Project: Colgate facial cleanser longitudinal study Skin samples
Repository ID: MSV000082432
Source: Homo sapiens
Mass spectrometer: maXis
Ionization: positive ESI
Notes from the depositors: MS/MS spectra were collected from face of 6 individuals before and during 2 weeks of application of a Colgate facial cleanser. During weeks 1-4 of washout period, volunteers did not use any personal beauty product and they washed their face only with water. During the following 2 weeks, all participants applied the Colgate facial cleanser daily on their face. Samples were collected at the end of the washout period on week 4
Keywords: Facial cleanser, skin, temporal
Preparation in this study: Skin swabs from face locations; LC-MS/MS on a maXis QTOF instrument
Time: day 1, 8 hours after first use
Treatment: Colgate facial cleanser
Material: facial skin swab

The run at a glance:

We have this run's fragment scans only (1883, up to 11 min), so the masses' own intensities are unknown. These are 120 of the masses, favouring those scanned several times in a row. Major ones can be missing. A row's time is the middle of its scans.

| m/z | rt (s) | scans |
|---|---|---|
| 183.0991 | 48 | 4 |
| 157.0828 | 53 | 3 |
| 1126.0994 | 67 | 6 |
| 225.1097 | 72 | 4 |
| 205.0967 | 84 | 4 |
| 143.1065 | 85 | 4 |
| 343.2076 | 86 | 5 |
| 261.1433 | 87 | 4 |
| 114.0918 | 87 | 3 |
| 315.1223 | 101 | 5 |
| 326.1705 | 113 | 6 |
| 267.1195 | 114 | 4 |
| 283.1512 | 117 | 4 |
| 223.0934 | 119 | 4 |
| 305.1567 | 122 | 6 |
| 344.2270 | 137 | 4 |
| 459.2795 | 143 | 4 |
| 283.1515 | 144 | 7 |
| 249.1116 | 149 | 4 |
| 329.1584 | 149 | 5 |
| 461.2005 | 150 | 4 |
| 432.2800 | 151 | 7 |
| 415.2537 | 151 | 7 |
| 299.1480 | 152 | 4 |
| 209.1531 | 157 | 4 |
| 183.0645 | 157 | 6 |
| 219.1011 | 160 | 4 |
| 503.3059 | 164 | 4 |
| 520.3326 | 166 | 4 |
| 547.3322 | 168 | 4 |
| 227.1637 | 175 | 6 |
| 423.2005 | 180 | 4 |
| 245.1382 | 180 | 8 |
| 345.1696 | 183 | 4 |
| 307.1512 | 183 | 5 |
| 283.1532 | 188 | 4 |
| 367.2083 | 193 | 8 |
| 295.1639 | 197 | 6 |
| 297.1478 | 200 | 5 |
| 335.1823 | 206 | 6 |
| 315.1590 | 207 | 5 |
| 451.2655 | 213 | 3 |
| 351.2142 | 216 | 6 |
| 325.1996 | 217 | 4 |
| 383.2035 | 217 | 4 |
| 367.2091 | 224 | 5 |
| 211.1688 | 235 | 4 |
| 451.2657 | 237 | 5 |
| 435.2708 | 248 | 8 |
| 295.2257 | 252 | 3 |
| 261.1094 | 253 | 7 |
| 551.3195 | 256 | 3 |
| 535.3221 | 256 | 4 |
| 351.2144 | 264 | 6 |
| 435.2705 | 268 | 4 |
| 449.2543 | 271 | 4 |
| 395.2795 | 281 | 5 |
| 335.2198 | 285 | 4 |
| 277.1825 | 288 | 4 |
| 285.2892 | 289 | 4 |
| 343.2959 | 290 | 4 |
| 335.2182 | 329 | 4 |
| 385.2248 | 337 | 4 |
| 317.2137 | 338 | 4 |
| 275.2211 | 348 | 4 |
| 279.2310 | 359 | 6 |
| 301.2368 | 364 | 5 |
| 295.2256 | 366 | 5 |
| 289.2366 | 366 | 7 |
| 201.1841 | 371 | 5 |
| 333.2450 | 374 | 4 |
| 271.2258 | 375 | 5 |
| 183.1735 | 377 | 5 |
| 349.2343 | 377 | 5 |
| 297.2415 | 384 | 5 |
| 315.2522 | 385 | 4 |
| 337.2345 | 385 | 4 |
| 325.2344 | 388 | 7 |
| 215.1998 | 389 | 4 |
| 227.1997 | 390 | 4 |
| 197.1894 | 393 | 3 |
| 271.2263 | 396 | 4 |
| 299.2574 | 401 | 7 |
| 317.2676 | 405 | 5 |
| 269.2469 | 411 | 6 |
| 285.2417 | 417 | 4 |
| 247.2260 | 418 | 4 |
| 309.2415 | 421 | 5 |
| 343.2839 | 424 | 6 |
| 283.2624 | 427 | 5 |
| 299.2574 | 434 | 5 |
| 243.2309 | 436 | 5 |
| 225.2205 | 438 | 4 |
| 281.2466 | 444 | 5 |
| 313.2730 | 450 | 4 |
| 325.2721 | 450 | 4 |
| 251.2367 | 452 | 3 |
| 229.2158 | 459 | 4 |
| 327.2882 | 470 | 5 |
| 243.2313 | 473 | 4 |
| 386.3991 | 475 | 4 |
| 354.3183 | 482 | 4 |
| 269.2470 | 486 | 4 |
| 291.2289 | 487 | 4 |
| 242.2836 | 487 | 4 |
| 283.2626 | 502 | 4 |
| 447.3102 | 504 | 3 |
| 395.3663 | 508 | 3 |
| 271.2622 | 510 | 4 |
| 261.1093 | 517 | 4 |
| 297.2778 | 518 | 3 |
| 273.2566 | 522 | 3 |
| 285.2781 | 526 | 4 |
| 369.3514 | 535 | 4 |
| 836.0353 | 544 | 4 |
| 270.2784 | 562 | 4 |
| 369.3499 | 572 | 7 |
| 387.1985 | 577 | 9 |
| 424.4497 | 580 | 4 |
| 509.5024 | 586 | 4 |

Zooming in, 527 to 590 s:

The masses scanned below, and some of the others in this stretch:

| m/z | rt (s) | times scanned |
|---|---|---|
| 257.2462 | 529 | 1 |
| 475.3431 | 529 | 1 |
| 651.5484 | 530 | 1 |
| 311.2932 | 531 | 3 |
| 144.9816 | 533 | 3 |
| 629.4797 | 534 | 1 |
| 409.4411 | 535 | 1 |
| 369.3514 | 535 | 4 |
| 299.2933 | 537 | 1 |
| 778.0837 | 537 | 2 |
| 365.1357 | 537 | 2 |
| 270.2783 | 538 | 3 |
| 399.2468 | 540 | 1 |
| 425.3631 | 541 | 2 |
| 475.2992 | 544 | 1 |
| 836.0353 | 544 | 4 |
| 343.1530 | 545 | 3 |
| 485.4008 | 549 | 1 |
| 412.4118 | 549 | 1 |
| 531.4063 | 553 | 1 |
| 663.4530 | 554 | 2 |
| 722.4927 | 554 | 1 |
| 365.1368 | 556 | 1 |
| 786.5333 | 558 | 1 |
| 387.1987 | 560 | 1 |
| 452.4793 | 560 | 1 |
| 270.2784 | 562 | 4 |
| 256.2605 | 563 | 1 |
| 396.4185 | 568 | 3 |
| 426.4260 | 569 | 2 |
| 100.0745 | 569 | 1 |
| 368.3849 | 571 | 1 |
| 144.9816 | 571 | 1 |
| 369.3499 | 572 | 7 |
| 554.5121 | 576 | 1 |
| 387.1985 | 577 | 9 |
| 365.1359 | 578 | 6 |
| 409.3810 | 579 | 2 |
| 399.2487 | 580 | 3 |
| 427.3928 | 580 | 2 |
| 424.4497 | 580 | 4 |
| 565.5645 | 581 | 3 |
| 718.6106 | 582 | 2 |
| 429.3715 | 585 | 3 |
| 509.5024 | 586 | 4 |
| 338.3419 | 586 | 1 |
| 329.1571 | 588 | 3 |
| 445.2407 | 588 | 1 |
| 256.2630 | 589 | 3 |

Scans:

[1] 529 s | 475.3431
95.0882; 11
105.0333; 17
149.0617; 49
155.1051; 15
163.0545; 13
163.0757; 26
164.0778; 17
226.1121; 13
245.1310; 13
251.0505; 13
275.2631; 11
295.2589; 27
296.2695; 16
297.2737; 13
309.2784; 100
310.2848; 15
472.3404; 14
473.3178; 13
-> Tentative composition C29H47O5+. A better scan would help confirm this.
Fragment ions: 309.2784 C20H37O2+; 245.1310 C19H17+; 163.0757 C10H11O2+; 163.0545 C13H7+; 155.1051 C9H15O2+; 105.0333 C7H5O+
Candidates for C29H46O5 [M+H]+, with the chance of each: 11% 2-[2-[(Z)-octadec-9-enoyl]oxyethoxy]ethyl benzoate, CCCCCCCCC=CCCCCCCCC(=O)OCCOCCOC(=O)c1ccccc1; 89% something else

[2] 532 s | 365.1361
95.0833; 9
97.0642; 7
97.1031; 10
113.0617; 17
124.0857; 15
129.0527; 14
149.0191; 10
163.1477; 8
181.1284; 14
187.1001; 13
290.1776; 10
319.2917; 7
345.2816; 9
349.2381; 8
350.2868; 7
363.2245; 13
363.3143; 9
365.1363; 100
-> Tentative composition C20H22NaO5+. A better scan would help confirm this.

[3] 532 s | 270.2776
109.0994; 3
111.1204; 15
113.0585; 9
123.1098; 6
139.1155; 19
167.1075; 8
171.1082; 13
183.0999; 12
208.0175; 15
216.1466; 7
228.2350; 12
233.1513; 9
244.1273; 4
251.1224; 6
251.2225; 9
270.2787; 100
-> Tentative composition C17H36NO+. A better scan would help confirm this.

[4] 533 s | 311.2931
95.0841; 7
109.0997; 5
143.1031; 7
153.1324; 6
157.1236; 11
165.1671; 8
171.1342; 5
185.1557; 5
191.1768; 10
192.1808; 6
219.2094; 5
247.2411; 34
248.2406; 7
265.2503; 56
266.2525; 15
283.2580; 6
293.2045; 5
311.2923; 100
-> Likely the lipid FA 18:1 ethyl ester (C20H38O2, [M+H]+).
Fragment ions: 311.2923 C20H39O2+ (precursor); 265.2503 C18H33O+ (loss of C2H6O); 247.2411 C18H31+; 109.0997 C8H13+; 95.0841 C7H11+

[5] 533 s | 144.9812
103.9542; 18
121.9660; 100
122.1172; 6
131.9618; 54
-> Reads as inorganic or metal-containing ion.

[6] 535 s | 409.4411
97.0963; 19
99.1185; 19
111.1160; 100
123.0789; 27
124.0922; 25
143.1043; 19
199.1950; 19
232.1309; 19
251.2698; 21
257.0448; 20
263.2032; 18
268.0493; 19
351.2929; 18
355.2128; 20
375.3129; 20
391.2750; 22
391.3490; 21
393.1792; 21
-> Tentatively the lipid FOH 28:1 (C28H56O, [M+H]+). Some main peaks are unassigned, so the spectrum may be mixed.

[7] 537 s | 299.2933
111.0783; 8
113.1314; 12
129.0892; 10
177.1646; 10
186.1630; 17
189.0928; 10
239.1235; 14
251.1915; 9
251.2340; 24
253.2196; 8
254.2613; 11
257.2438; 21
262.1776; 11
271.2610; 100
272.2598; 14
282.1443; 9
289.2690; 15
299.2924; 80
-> Likely formula C19H38O2 ([M+H]+, ion C19H39O2+).

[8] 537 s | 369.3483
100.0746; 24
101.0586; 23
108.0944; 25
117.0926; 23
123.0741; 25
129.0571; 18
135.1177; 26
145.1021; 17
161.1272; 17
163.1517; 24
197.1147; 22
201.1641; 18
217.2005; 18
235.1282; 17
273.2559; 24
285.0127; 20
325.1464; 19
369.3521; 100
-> Tentative composition C27H45+. A better scan would help confirm this. Some main peaks are unassigned, so the spectrum may be mixed.

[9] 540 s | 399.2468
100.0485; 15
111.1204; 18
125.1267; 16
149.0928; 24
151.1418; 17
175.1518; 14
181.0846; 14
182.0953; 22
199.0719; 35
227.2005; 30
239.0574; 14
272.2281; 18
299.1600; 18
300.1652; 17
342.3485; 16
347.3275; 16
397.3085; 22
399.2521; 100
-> Tentative composition C18H40O7P+. A better scan would help confirm this.

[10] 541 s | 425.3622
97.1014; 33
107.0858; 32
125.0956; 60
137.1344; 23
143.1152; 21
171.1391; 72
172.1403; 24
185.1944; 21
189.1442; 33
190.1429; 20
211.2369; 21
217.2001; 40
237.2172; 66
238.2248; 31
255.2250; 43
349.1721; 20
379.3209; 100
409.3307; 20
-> Tentative composition C26H49O4+. Some main peaks are unassigned, so the spectrum may be mixed.

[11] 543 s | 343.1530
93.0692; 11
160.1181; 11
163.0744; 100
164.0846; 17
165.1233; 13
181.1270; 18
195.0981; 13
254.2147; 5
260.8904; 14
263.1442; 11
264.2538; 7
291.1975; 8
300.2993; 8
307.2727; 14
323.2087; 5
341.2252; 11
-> Likely formula C20H22O5 ([M+H]+, ion C20H23O5+).
Fragment ions: 263.1442 C19H19O+ (loss of CH4O4); 163.0744 C10H11O2+; 93.0692 C7H9+
Candidates for C20H22O5 [M+H]+, with the chance of each: 18% Di(propylene glycol) dibenzoate, CC(COCC(C)OC(=O)c1ccccc1)OC(=O)c1ccccc1; 11% 2-phenylethenyl 2-(2,3,5-trimethoxyphenyl)propanoate, COc1cc(OC)c(OC)c(C(C)C(=O)OC=Cc2ccccc2)c1; 71% something else

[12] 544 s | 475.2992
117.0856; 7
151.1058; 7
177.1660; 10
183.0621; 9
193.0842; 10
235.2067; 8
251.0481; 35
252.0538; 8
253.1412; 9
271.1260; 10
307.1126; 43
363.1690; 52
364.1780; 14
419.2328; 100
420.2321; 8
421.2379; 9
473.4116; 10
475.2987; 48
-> Tentative composition C28H44O4P+.
Fragment ions: 475.2987 C28H44O4P+ (precursor); 419.2328 C24H36O4P+ (loss of C4H8); 363.1690 C20H28O4P+; 235.2067 C16H27O+
Candidates for C28H43O4P [M+H]+, with the chance of each: 47% bis(2,4-ditert-butylphenyl) hydrogen phosphate, CC(C)(C)c1ccc(OP(=O)(O)Oc2ccc(C(C)(C)C)cc2C(C)(C)C)c(C(C)(C)C)c1; 53% something else

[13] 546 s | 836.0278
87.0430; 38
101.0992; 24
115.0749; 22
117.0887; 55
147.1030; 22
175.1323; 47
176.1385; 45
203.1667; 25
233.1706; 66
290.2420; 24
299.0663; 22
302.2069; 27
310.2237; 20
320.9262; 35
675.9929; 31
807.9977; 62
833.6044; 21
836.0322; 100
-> Mass differences fit C2H4 to 807.9977. Low-mass fragments fit 87.0430 C4H7O2+. Formula: undetermined. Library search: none.

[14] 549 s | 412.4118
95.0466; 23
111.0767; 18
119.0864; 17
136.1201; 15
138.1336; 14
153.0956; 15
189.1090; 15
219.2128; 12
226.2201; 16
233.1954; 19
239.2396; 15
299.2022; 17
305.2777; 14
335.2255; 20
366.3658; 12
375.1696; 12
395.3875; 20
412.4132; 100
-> Tentative composition C26H54NO2+. A better scan would help confirm this. Some main peaks are unassigned, so the spectrum may be mixed.

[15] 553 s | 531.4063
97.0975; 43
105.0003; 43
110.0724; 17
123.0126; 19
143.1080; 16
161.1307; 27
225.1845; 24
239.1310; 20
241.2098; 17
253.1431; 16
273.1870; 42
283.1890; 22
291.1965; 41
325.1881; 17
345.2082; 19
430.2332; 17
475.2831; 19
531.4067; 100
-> Likely formula C30H58O5S ([M+H]+, ion C30H59O5S+). Class: Carboxylic acids and derivatives.
Fragment ions: 531.4067 C30H59O5S+ (precursor); 345.2082 C18H33O4S+; 283.1890 C16H27O4+; 273.1870 C15H29O2S+; 253.1431 C14H21O4+; 239.1310 C10H23O4S+; 225.1845 C14H25O2+; 161.1307 C12H17+; 105.0003 C3H5O2S+
Candidates for C30H58O5S [M+H]+, with the chance of each: 38% Didodecyl 3,3'-sulphinylbispropionate, CCCCCCCCCCCCOC(=O)CC[S+]([O-])CCC(=O)OCCCCCCCCCCCC; 8% CCCCCCCCCCCCOC(=O)CCSCCC(=O)OCCCCCCC(O)CCCCC; 7% CCCCCCCCCCCCOC(=O)CCSCC(O)C(=O)OCCCCCCCCCCCC; 47% something else

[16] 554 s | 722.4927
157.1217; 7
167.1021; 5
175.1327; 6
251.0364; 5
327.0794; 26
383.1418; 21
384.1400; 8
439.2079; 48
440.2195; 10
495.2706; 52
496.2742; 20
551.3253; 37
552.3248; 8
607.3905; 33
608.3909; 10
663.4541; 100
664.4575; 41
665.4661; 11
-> Tentative composition C44H69NO5P+.
Fragment ions: 665.4661 C42H66O4P+ (loss of C2H3NO); 663.4541 C42H64O4P+ (loss of C2H5NO); 607.3905 C38H56O4P+; 552.3248 C33H47NO4P+; 551.3253 C34H48O4P+; 157.1217 C9H17O2+

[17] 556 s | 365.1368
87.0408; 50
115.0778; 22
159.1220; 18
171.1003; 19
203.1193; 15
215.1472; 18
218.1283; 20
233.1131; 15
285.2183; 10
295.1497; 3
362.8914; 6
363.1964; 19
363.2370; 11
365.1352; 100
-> Tentative composition C20H22NaO5+. Another ion of the same compound would help confirm this.

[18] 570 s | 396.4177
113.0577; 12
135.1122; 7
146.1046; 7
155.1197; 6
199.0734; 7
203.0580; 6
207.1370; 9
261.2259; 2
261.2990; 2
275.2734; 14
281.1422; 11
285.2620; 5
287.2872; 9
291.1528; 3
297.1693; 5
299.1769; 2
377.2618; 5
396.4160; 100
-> Tentative composition C26H54NO+. A better scan would help confirm this.

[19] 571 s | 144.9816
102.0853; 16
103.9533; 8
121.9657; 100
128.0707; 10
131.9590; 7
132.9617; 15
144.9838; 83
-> Reads as inorganic or metal-containing ion.

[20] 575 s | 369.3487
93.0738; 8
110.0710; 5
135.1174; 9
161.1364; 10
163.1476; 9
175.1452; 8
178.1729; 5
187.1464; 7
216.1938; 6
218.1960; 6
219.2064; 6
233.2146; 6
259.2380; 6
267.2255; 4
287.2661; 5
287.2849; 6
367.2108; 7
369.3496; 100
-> Ion formula C27H45+; adduct and structure open. A better scan would help confirm this.

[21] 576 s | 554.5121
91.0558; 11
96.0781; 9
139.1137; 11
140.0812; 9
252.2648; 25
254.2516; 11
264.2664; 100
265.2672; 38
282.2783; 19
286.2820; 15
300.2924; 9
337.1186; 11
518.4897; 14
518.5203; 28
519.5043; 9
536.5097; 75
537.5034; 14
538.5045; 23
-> Likely the lipid Cer 34:1;O3 (C34H67NO4, [M+H]+).

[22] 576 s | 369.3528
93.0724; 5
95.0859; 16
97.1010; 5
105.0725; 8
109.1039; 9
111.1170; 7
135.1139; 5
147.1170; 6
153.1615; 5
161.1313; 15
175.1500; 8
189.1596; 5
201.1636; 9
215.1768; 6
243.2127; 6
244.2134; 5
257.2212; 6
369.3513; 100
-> Tentative composition C27H45+.

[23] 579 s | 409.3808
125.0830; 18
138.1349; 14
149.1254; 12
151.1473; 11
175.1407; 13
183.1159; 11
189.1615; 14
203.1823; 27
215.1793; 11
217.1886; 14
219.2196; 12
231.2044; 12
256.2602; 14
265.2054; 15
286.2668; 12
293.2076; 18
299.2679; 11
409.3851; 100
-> Ion formula C30H49+; adduct and structure open. A better scan would help confirm this. Some main peaks are unassigned, so the spectrum may be mixed.

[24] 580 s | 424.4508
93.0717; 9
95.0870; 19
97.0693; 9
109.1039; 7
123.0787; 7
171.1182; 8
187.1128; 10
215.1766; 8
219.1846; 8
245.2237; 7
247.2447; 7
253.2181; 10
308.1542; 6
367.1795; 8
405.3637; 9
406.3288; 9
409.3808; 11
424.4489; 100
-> Tentative composition C28H58NO+.

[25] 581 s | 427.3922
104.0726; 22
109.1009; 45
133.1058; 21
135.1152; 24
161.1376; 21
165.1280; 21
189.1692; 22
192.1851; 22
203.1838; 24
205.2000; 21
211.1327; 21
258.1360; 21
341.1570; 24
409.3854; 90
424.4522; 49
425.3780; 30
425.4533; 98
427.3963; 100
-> Low-mass fragments fit 165.1280 C11H17O+, 109.1009 C8H13+. Formula: undetermined. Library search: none.

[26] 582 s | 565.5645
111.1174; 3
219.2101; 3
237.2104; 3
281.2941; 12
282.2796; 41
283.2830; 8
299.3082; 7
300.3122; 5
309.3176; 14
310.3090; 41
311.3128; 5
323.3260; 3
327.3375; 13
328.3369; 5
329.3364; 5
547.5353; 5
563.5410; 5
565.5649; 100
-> [M+H]+ of C36H72N2O2; probably N-[2-(hexadecanoylamino)ethyl]octadecanamide, CCCCCCCCCCCCCCCCCC(=O)NCCNC(=O)CCCCCCCCCCCCCCC or a near isomer. Class: Fatty Acyls.
Fragment ions: 565.5649 C36H73N2O2+ (precursor); 327.3375 C20H43N2O+; 310.3090 C20H40NO+; 282.2796 C18H36NO+; 281.2941 C18H37N2+; 219.2101 C16H27+; 111.1174 C8H15+

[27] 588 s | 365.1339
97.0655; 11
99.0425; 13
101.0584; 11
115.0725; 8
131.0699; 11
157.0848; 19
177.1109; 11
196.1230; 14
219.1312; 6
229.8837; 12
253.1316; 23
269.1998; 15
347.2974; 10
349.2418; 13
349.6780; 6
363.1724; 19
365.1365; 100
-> Tentative composition C20H22NaO5+. Another ion of the same compound would help confirm this.

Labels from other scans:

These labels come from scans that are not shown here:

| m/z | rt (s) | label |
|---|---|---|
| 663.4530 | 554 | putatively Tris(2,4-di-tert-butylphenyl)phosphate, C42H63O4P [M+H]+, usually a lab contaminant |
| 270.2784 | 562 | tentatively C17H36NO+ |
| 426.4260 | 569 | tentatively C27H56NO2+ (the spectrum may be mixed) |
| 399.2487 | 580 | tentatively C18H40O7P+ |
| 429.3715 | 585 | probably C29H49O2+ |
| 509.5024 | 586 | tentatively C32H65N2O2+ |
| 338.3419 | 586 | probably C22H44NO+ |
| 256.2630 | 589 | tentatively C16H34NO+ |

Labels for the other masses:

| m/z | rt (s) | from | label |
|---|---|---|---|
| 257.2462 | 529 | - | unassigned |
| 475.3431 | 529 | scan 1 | tentatively C29H47O5+ |
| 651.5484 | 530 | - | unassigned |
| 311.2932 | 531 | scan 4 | likely FA 18:1 ethyl ester, C20H38O2 [M+H]+ |
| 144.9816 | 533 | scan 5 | probably an inorganic or metal-containing ion |
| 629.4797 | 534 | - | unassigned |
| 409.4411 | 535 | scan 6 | tentatively FOH 28:1, C28H56O [M+H]+ (the spectrum may be mixed) |
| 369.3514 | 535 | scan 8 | tentatively C27H45+ (the spectrum may be mixed) |
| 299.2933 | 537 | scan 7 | probably C19H38O2 [M+H]+ |
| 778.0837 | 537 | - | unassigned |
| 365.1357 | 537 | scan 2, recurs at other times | tentatively C20H22NaO5+ (perhaps background, or a peak's tail) |
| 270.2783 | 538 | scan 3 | tentatively C17H36NO+ |
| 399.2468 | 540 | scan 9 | tentatively C18H40O7P+ |
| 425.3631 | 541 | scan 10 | tentatively C26H49O4+ (the spectrum may be mixed) |
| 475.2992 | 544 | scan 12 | tentatively C28H44O4P+ |
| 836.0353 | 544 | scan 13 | unassigned |
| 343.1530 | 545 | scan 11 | probably C20H22O5 [M+H]+ |
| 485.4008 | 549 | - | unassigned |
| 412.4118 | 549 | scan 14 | tentatively C26H54NO2+ (the spectrum may be mixed) |
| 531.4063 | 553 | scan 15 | probably C30H58O5S [M+H]+ |
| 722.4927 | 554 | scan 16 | tentatively C44H69NO5P+ |
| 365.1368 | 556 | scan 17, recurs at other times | tentatively C20H22NaO5+ (perhaps background, or a peak's tail) |
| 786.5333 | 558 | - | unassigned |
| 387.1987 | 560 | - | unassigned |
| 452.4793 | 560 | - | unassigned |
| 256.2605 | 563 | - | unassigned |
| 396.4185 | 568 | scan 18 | tentatively C26H54NO+ |
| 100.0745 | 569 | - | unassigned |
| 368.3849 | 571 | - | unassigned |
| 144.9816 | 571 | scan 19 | probably an inorganic or metal-containing ion |
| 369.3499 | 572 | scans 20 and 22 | probably C27H45+ |
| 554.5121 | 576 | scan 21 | likely Cer 34:1;O3, C34H67NO4 [M+H]+ |
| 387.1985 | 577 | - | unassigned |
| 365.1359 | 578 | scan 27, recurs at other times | tentatively C20H22NaO5+ (perhaps background, or a peak's tail) |
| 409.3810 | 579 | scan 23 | probably C30H49+ (the spectrum may be mixed) |
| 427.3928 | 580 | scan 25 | unassigned |
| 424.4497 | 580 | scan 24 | tentatively C28H58NO+ |
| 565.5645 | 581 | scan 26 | likely N-[2-(hexadecanoylamino)ethyl]octadecanamide or an isomer, C36H72N2O2 [M+H]+, usually a lab contaminant |
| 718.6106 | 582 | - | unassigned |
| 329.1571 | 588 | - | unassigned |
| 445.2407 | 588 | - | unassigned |